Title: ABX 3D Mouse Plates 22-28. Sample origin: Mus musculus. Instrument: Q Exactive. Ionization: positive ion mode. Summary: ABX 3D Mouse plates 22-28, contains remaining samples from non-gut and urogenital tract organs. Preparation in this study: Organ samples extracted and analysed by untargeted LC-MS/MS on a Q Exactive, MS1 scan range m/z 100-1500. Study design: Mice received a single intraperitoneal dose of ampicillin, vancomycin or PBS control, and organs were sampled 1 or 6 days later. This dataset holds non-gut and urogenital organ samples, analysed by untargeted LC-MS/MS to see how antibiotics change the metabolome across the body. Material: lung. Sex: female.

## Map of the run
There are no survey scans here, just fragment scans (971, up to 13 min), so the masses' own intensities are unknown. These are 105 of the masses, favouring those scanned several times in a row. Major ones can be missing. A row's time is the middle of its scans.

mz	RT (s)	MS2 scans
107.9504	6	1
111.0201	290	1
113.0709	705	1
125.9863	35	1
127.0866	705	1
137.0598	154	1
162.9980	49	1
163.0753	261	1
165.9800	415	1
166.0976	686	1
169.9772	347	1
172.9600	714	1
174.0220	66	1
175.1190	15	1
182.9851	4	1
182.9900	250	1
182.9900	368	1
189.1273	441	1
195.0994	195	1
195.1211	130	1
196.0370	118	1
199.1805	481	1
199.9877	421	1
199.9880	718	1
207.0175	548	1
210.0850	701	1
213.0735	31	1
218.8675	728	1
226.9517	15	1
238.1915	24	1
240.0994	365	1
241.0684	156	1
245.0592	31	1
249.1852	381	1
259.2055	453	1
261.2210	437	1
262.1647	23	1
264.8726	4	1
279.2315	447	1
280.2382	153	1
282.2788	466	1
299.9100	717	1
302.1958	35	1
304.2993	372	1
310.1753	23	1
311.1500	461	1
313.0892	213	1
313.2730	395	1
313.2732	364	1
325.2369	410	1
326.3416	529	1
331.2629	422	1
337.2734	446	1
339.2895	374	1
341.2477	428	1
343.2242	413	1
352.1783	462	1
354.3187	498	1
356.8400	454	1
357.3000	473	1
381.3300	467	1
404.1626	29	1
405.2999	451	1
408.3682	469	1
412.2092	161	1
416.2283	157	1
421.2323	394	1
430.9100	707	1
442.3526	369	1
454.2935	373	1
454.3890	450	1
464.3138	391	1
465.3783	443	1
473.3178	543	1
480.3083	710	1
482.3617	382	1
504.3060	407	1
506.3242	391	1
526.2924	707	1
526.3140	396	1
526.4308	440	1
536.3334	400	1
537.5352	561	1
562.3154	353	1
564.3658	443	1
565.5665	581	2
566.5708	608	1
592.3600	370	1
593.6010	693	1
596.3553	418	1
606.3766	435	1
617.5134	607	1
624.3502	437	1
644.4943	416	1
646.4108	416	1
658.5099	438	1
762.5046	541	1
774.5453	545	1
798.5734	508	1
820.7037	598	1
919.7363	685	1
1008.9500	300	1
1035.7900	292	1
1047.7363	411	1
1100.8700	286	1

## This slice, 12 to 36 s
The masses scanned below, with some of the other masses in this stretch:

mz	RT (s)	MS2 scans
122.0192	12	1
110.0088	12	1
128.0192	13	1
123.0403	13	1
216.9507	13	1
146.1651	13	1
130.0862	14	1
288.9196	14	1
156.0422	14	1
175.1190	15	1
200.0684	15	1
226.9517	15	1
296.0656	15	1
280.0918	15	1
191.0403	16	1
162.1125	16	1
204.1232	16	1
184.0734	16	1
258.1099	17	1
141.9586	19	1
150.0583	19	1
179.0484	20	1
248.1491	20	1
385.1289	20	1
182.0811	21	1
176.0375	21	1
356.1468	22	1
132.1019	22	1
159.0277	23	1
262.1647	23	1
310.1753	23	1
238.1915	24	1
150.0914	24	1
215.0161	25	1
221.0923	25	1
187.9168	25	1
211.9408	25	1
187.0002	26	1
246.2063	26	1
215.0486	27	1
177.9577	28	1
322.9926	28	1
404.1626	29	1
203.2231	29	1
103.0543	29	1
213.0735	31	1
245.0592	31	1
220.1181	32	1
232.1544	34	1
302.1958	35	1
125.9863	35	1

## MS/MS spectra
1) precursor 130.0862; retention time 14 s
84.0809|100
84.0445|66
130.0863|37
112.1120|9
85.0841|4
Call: The ion is C6H12NO2+. Estimated probability 1.00. Class: Carboxylic acids and derivatives.
Annotated peaks: 130.0863 = precursor; 84.0809 = C5H10N+ loss of CH2O2; 84.0445 = C4H6NO+ loss of C2H6O

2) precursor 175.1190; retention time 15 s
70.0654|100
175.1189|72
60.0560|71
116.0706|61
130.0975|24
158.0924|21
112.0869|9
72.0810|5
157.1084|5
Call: C6H14N4O2, seen as [M+H]+. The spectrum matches Arginine, N=C(N)NCCCC(N)C(=O)O (MSI level 2).
Annotated peaks: 175.1189 = precursor; 158.0924 = C6H12N3O2+ loss of NH3; 157.1084 = C6H13N4O+ loss of H2O; 130.0975 = C5H12N3O+ loss of CH3NO; 116.0706 = C5H10NO2+ (*CCCC(N)C(=O)O); 112.0869 = C5H10N3+ loss of CH5NO2; 72.0810 = C4H10N+; 70.0654 = C4H8N+

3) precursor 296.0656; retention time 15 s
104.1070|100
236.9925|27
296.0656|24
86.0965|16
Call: [M+K]+ of C8H20NO6P: Glycero-3-phosphocholine, C[N+](C)(C)CCOP(=O)([O-])OCC(O)CO. Estimated probability 0.95.
Chance of each structure for C8H20NO6P [M+K]+: 95% Glycero-3-phosphocholine, C[N+](C)(C)CCOP(=O)([O-])OCC(O)CO; 5% other
Annotated peaks: 296.0656 = precursor; 236.9925 = C5H11KO6P+ (*CCOP(=O)([O-])OCC(O)CO); 104.1070 = C5H14NO+ choline; 86.0965 = C5H12N+

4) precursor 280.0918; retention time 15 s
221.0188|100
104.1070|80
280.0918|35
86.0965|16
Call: Comes out with scan 3, and the two masses fit one molecule, C8H20NO6P, as [M+K]+ there and [M+Na]+ here. [M+Na]+ of C8H20NO6P: Glycero-3-phosphocholine, C[N+](C)(C)CCOP(=O)([O-])OCC(O)CO. Estimated probability 0.98.
Chance of each structure for C8H20NO6P [M+Na]+: 98% Glycero-3-phosphocholine, C[N+](C)(C)CCOP(=O)([O-])OCC(O)CO; 2% other
Annotated peaks: 280.0918 = precursor; 221.0188 = C5H11NaO6P+ (*CCOP(=O)([O-])OCC(O)CO); 104.1070 = C5H14NO+ choline; 86.0965 = C5H12N+

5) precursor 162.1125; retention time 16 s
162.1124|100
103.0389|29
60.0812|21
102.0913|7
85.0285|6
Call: The ion is C7H16NO3+. Estimated probability 1.00.
Annotated peaks: 162.1124 = precursor; 103.0389 = C4H7O3+ loss of C3H9N; 102.0913 = C5H12NO+ loss of C2H4O2; 85.0285 = C4H5O2+; 60.0812 = C3H10N+

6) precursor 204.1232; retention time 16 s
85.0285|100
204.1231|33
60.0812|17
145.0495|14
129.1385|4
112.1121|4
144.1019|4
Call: The ion is C9H18NO4+. Estimated probability 1.00. Class: Carboxylic acids and derivatives.
Annotated peaks: 204.1231 = precursor; 145.0495 = C6H9O4+ loss of C3H9N; 85.0285 = C4H5O2+; 60.0812 = C3H10N+

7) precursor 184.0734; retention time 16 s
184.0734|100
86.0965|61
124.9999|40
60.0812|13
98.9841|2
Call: Putatively Phosphocholine (C5H15NO4P, [M]+): C[N+](C)(C)CCOP(=O)(O)O.
Annotated peaks: 184.0734 = precursor; 124.9999 = C2H6O4P+ loss of C3H9N; 98.9841 = H4O4P+ loss of C5H11N; 86.0965 = C5H12N+ loss of H3PO4; 60.0812 = C3H10N+ protonated trimethylamine

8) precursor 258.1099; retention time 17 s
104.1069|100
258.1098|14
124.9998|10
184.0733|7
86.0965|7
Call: Comes out with scan 3, and together they fit one molecule, C8H20NO6P, as [M+K]+ there and [M+H]+ here. Without that clue: [M]+ of Glycero-3-phosphocholine (C8H21NO6P); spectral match. C[N+](C)(C)CCOP(=O)(O)OCC(O)CO.
Annotated peaks: 258.1098 = precursor; 184.0733 = C5H15NO4P+ loss of C3H6O2; 124.9998 = C2H6O4P+; 104.1069 = C5H14NO+; 86.0965 = C5H12N+

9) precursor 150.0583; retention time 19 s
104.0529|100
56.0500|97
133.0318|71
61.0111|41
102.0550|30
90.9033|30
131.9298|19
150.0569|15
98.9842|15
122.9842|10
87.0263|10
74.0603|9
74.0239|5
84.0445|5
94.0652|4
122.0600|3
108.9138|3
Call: C5H11NO2S, seen as [M+H]+. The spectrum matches Methionine, CSCCC(N)C(=O)O (MSI level 2).
Annotated peaks: 150.0569 = precursor; 133.0318 = C5H9O2S+ loss of NH3; 104.0529 = C4H10NS+ loss of CH2O2; 102.0550 = C4H8NO2+ loss of CH4S; 87.0263 = C4H7S+ loss of CH5NO2; 84.0445 = C4H6NO+; 74.0603 = C3H8NO+ loss of C2H4OS; 74.0239 = C2H4NO2+ loss of C3H8S; 61.0111 = C2H5S+ loss of C3H7NO2; 56.0500 = C3H6N+ loss of C2H6O2S

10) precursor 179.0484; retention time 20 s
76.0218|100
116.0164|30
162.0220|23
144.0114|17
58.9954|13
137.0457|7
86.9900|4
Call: [M+H]+ of Cys-gly (C5H10N2O3S); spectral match. NC(CS)C(O)=NCC(=O)O.
Annotated peaks: 162.0220 = C5H8NO3S+ loss of NH3; 144.0114 = C5H6NO2S+ loss of H2O + NH3; 116.0164 = C4H6NOS+ loss of CH5NO2; 86.9900 = C3H3OS+ loss of C2H8N2O2; 76.0218 = C2H6NS+; 58.9954 = C2H3S+

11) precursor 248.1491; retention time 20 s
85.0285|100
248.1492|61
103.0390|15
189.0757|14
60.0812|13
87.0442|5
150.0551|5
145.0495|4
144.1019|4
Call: C11H21NO5, seen as [M+H]+: CAR 4:0;O.
Annotated peaks: 248.1492 = precursor; 189.0757 = C8H13O5+ loss of C3H9N; 144.1019 = C7H14NO2+; 103.0390 = C4H7O3+; 85.0285 = C4H5O2+; 60.0812 = C3H10N+

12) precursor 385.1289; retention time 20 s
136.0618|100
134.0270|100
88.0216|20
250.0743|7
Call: [M+H]+ of S-adenosylhomocysteine (C14H20N6O5S); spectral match. Nc1ncnc2c1ncn2C1OC(CSCCC(N)C(=O)O)C(O)C1O.
Annotated peaks: 250.0743 = C9H16NO5S+ (*C1OC(CSCCC(N)C(=O)O)C(O)C1O); 136.0618 = C5H6N5+ protonated adenine; 134.0270 = C4H8NO2S+ (*SCCC(N)C(=O)O); 88.0216 = C3H6NS+

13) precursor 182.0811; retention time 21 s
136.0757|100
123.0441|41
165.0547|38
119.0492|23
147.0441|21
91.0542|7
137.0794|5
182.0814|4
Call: Putatively Tyrosine (C9H11NO3, [M+H]+): NC(Cc1ccc(O)cc1)C(=O)O.
Annotated peaks: 182.0814 = precursor; 165.0547 = C9H9O3+ loss of NH3; 147.0441 = C9H7O2+ loss of H2O + NH3; 136.0757 = C8H10NO+ loss of CH2O2; 123.0441 = C7H7O2+ loss of C2H5NO; 119.0492 = C8H7O+ loss of CH5NO2; 91.0542 = C7H7+ loss of C2H5NO3

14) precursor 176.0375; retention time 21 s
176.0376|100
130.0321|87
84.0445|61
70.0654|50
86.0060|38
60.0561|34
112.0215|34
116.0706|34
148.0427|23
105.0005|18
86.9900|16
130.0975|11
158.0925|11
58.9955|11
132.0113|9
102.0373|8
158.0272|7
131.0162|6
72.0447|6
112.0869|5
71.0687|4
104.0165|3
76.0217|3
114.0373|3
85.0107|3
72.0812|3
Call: The ion is C6H10NO3S+. Estimated probability 0.99.
Annotated peaks: 176.0376 = precursor; 158.0272 = C6H8NO2S+ loss of H2O; 148.0427 = C5H10NO2S+ loss of CO; 132.0113 = C4H6NO2S+ loss of C2H4O; 131.0162 = C5H7O2S+ loss of CH3NO; 130.0321 = C5H8NOS+ loss of CH2O2; 116.0706 = C5H10NO2+ loss of COS; 112.0215 = C5H6NS+ loss of CH2O2 + H2O; 105.0005 = C3H5O2S+ loss of C3H5NO; 102.0373 = C4H8NS+ loss of C2H2O3; 86.9900 = C3H3OS+ loss of C3H7NO2; 86.0060 = C3H4NS+ loss of C3H6O3; 84.0445 = C4H6NO+ loss of C2H4O2S; 72.0447 = C3H6NO+; 70.0654 = C4H8N+; 58.9955 = C2H3S+

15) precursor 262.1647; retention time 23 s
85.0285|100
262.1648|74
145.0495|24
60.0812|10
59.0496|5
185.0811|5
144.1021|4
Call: [M+H]+ of CAR 5:0;O, C12H23NO5 (rule-based lipid annotation).
Annotated peaks: 262.1648 = precursor; 185.0811 = C9H13O4+; 145.0495 = C6H9O4+; 144.1021 = C7H14NO2+; 85.0285 = C4H5O2+; 60.0812 = C3H10N+; 59.0496 = C3H7O+

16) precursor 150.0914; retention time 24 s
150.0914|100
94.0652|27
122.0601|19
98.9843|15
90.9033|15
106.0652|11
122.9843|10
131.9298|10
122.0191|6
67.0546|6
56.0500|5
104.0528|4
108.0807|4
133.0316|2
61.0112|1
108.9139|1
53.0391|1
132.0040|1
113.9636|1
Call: The ion is C9H12NO+. Estimated probability 0.93.
Annotated peaks: 150.0914 = precursor; 122.0601 = C7H8NO+ loss of C2H4; 108.0807 = C7H10N+ loss of C2H2O; 106.0652 = C7H8N+ loss of C2H4O; 94.0652 = C6H8N+ loss of C3H4O; 67.0546 = C5H7+ loss of C4H5NO; 56.0500 = C3H6N+ loss of C6H6O

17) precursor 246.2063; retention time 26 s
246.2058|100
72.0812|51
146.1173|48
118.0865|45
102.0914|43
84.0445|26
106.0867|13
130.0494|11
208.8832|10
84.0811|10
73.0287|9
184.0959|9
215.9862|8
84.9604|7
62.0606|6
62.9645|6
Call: Best ion formula, uncertain: C13H28NO3+. Estimated probability 0.59.
Annotated peaks: 246.2058 = precursor; 146.1173 = C7H16NO2+; 118.0865 = C5H12NO2+; 106.0867 = C4H12NO2+; 102.0914 = C5H12NO+; 84.0811 = C5H10N+; 84.0445 = C4H6NO+; 73.0287 = C3H5O2+; 72.0812 = C4H10N+; 62.0606 = C2H8NO+

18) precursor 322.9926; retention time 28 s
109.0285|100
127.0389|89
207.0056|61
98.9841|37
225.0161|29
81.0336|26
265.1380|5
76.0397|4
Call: The ion is C6H13O11P2+. Estimated probability 1.00. Class: Organooxygen compounds.
Annotated peaks: 225.0161 = C6H10O7P+ loss of H3PO4; 127.0389 = C6H7O3+; 109.0285 = C6H5O2+; 98.9841 = H4O4P+; 81.0336 = C5H5O+

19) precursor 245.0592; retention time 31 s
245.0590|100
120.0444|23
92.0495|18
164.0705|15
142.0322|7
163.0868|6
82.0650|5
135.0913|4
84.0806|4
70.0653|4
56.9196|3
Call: Ion C9H13N2O4S+, likely [M+H]+ of C9H12N2O4S; structure open. Estimated probability 0.94.
Annotated peaks: 245.0590 = precursor; 164.0705 = C9H10NO2+ loss of H3NO2S; 163.0868 = C9H11N2O+ loss of H2O3S; 142.0322 = C6H8NOS+; 135.0913 = C8H11N2+; 120.0444 = C7H6NO+; 92.0495 = C6H6N+; 84.0806 = C5H10N+; 82.0650 = C5H8N+; 70.0653 = C4H8N+

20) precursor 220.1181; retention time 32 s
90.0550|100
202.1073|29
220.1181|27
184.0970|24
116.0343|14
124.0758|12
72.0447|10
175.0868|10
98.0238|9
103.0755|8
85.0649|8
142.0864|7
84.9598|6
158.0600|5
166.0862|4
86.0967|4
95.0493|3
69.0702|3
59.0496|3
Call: Neutral formula C9H17NO5 ([M+H]+); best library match pantothenic acid, SMILES CC(C)(CO)C(O)C(=O)NCCC(=O)O.
Annotated peaks: 220.1181 = precursor; 202.1073 = C9H16NO4+ loss of H2O; 184.0970 = C9H14NO3+ loss of 2 H2O; 166.0862 = C9H12NO2+ loss of 3 H2O; 142.0864 = C7H12NO2+ loss of C2H6O3; 124.0758 = C7H10NO+; 116.0343 = C4H6NO3+ (*C(=O)NCCC(=O)O); 103.0755 = C5H11O2+ (*C(O)C(C)(C)CO); 98.0238 = C4H4NO2+; 95.0493 = C6H7O+; 90.0550 = C3H8NO2+; 86.0967 = C5H12N+; 85.0649 = C5H9O+; 72.0447 = C3H6NO+; 69.0702 = C5H9+; 59.0496 = C3H7O+

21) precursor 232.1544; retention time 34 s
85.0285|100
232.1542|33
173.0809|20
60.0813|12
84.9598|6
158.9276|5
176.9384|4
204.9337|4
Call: Lipid: CAR 4:0 (C11H21NO4, [M+H]+).
Annotated peaks: 232.1542 = precursor; 173.0809 = C8H13O4+ loss of C3H9N; 85.0285 = C4H5O2+; 60.0813 = C3H10N+

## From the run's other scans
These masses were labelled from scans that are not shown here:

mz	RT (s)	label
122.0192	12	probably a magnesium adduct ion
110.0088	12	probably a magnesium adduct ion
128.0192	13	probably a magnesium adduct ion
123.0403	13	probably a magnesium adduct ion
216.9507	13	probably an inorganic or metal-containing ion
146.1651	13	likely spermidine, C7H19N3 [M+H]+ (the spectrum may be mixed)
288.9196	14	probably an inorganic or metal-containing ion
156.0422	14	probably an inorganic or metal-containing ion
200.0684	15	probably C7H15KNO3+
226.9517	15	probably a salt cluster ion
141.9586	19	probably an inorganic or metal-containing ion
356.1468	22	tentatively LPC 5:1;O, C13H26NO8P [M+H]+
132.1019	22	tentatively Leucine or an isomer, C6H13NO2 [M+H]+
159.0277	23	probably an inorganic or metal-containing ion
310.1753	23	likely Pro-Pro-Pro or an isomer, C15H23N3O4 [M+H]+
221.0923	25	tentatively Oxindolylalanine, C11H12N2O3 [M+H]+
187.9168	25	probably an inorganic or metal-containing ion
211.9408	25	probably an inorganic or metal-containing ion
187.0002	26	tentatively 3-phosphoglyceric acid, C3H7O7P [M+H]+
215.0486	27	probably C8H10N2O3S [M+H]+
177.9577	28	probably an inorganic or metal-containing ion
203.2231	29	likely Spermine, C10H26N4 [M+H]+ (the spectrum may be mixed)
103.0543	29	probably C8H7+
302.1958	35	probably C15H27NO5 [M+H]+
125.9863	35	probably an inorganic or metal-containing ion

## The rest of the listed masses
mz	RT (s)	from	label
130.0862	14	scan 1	C6H12NO2+
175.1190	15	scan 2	putatively Arginine, C6H14N4O2 [M+H]+
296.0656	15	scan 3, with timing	probably [M+K]+ of the molecule that gives 280.0918 (Glycero-3-phosphocholine)
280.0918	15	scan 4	Glycero-3-phosphocholine, C8H20NO6P [M+Na]+
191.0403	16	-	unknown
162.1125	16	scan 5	C7H16NO3+
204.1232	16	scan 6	C9H18NO4+
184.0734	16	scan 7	putatively Phosphocholine, C5H15NO4P [M]+
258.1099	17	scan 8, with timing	putatively Glycero-3-phosphocholine, C8H21NO6P [M]+, though it may just be [M+H]+ of the molecule that gives 280.0918 (Glycero-3-phosphocholine)
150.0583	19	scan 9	putatively Methionine, C5H11NO2S [M+H]+
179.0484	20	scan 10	putatively Cys-gly, C5H10N2O3S [M+H]+
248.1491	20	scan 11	putatively CAR 4:0;O, C11H21NO5 [M+H]+
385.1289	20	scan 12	putatively S-adenosylhomocysteine, C14H20N6O5S [M+H]+
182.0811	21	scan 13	putatively Tyrosine, C9H11NO3 [M+H]+
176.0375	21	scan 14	C6H10NO3S+
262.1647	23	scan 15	CAR 5:0;O, C12H23NO5 [M+H]+
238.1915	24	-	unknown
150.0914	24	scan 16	C9H12NO+
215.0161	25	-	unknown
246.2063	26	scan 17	tentatively C13H28NO3+
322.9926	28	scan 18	C6H13O11P2+
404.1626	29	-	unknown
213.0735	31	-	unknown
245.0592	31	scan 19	probably C9H12N2O4S [M+H]+
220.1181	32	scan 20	putatively pantothenic acid, C9H17NO5 [M+H]+
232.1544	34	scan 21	CAR 4:0, C11H21NO4 [M+H]+

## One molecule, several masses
- At 15 s, 2 masses probably come from one molecule, Glycero-3-phosphocholine (C8H20NO6P): 280.0918 [M+Na]+ and 296.0656 [M+K]+.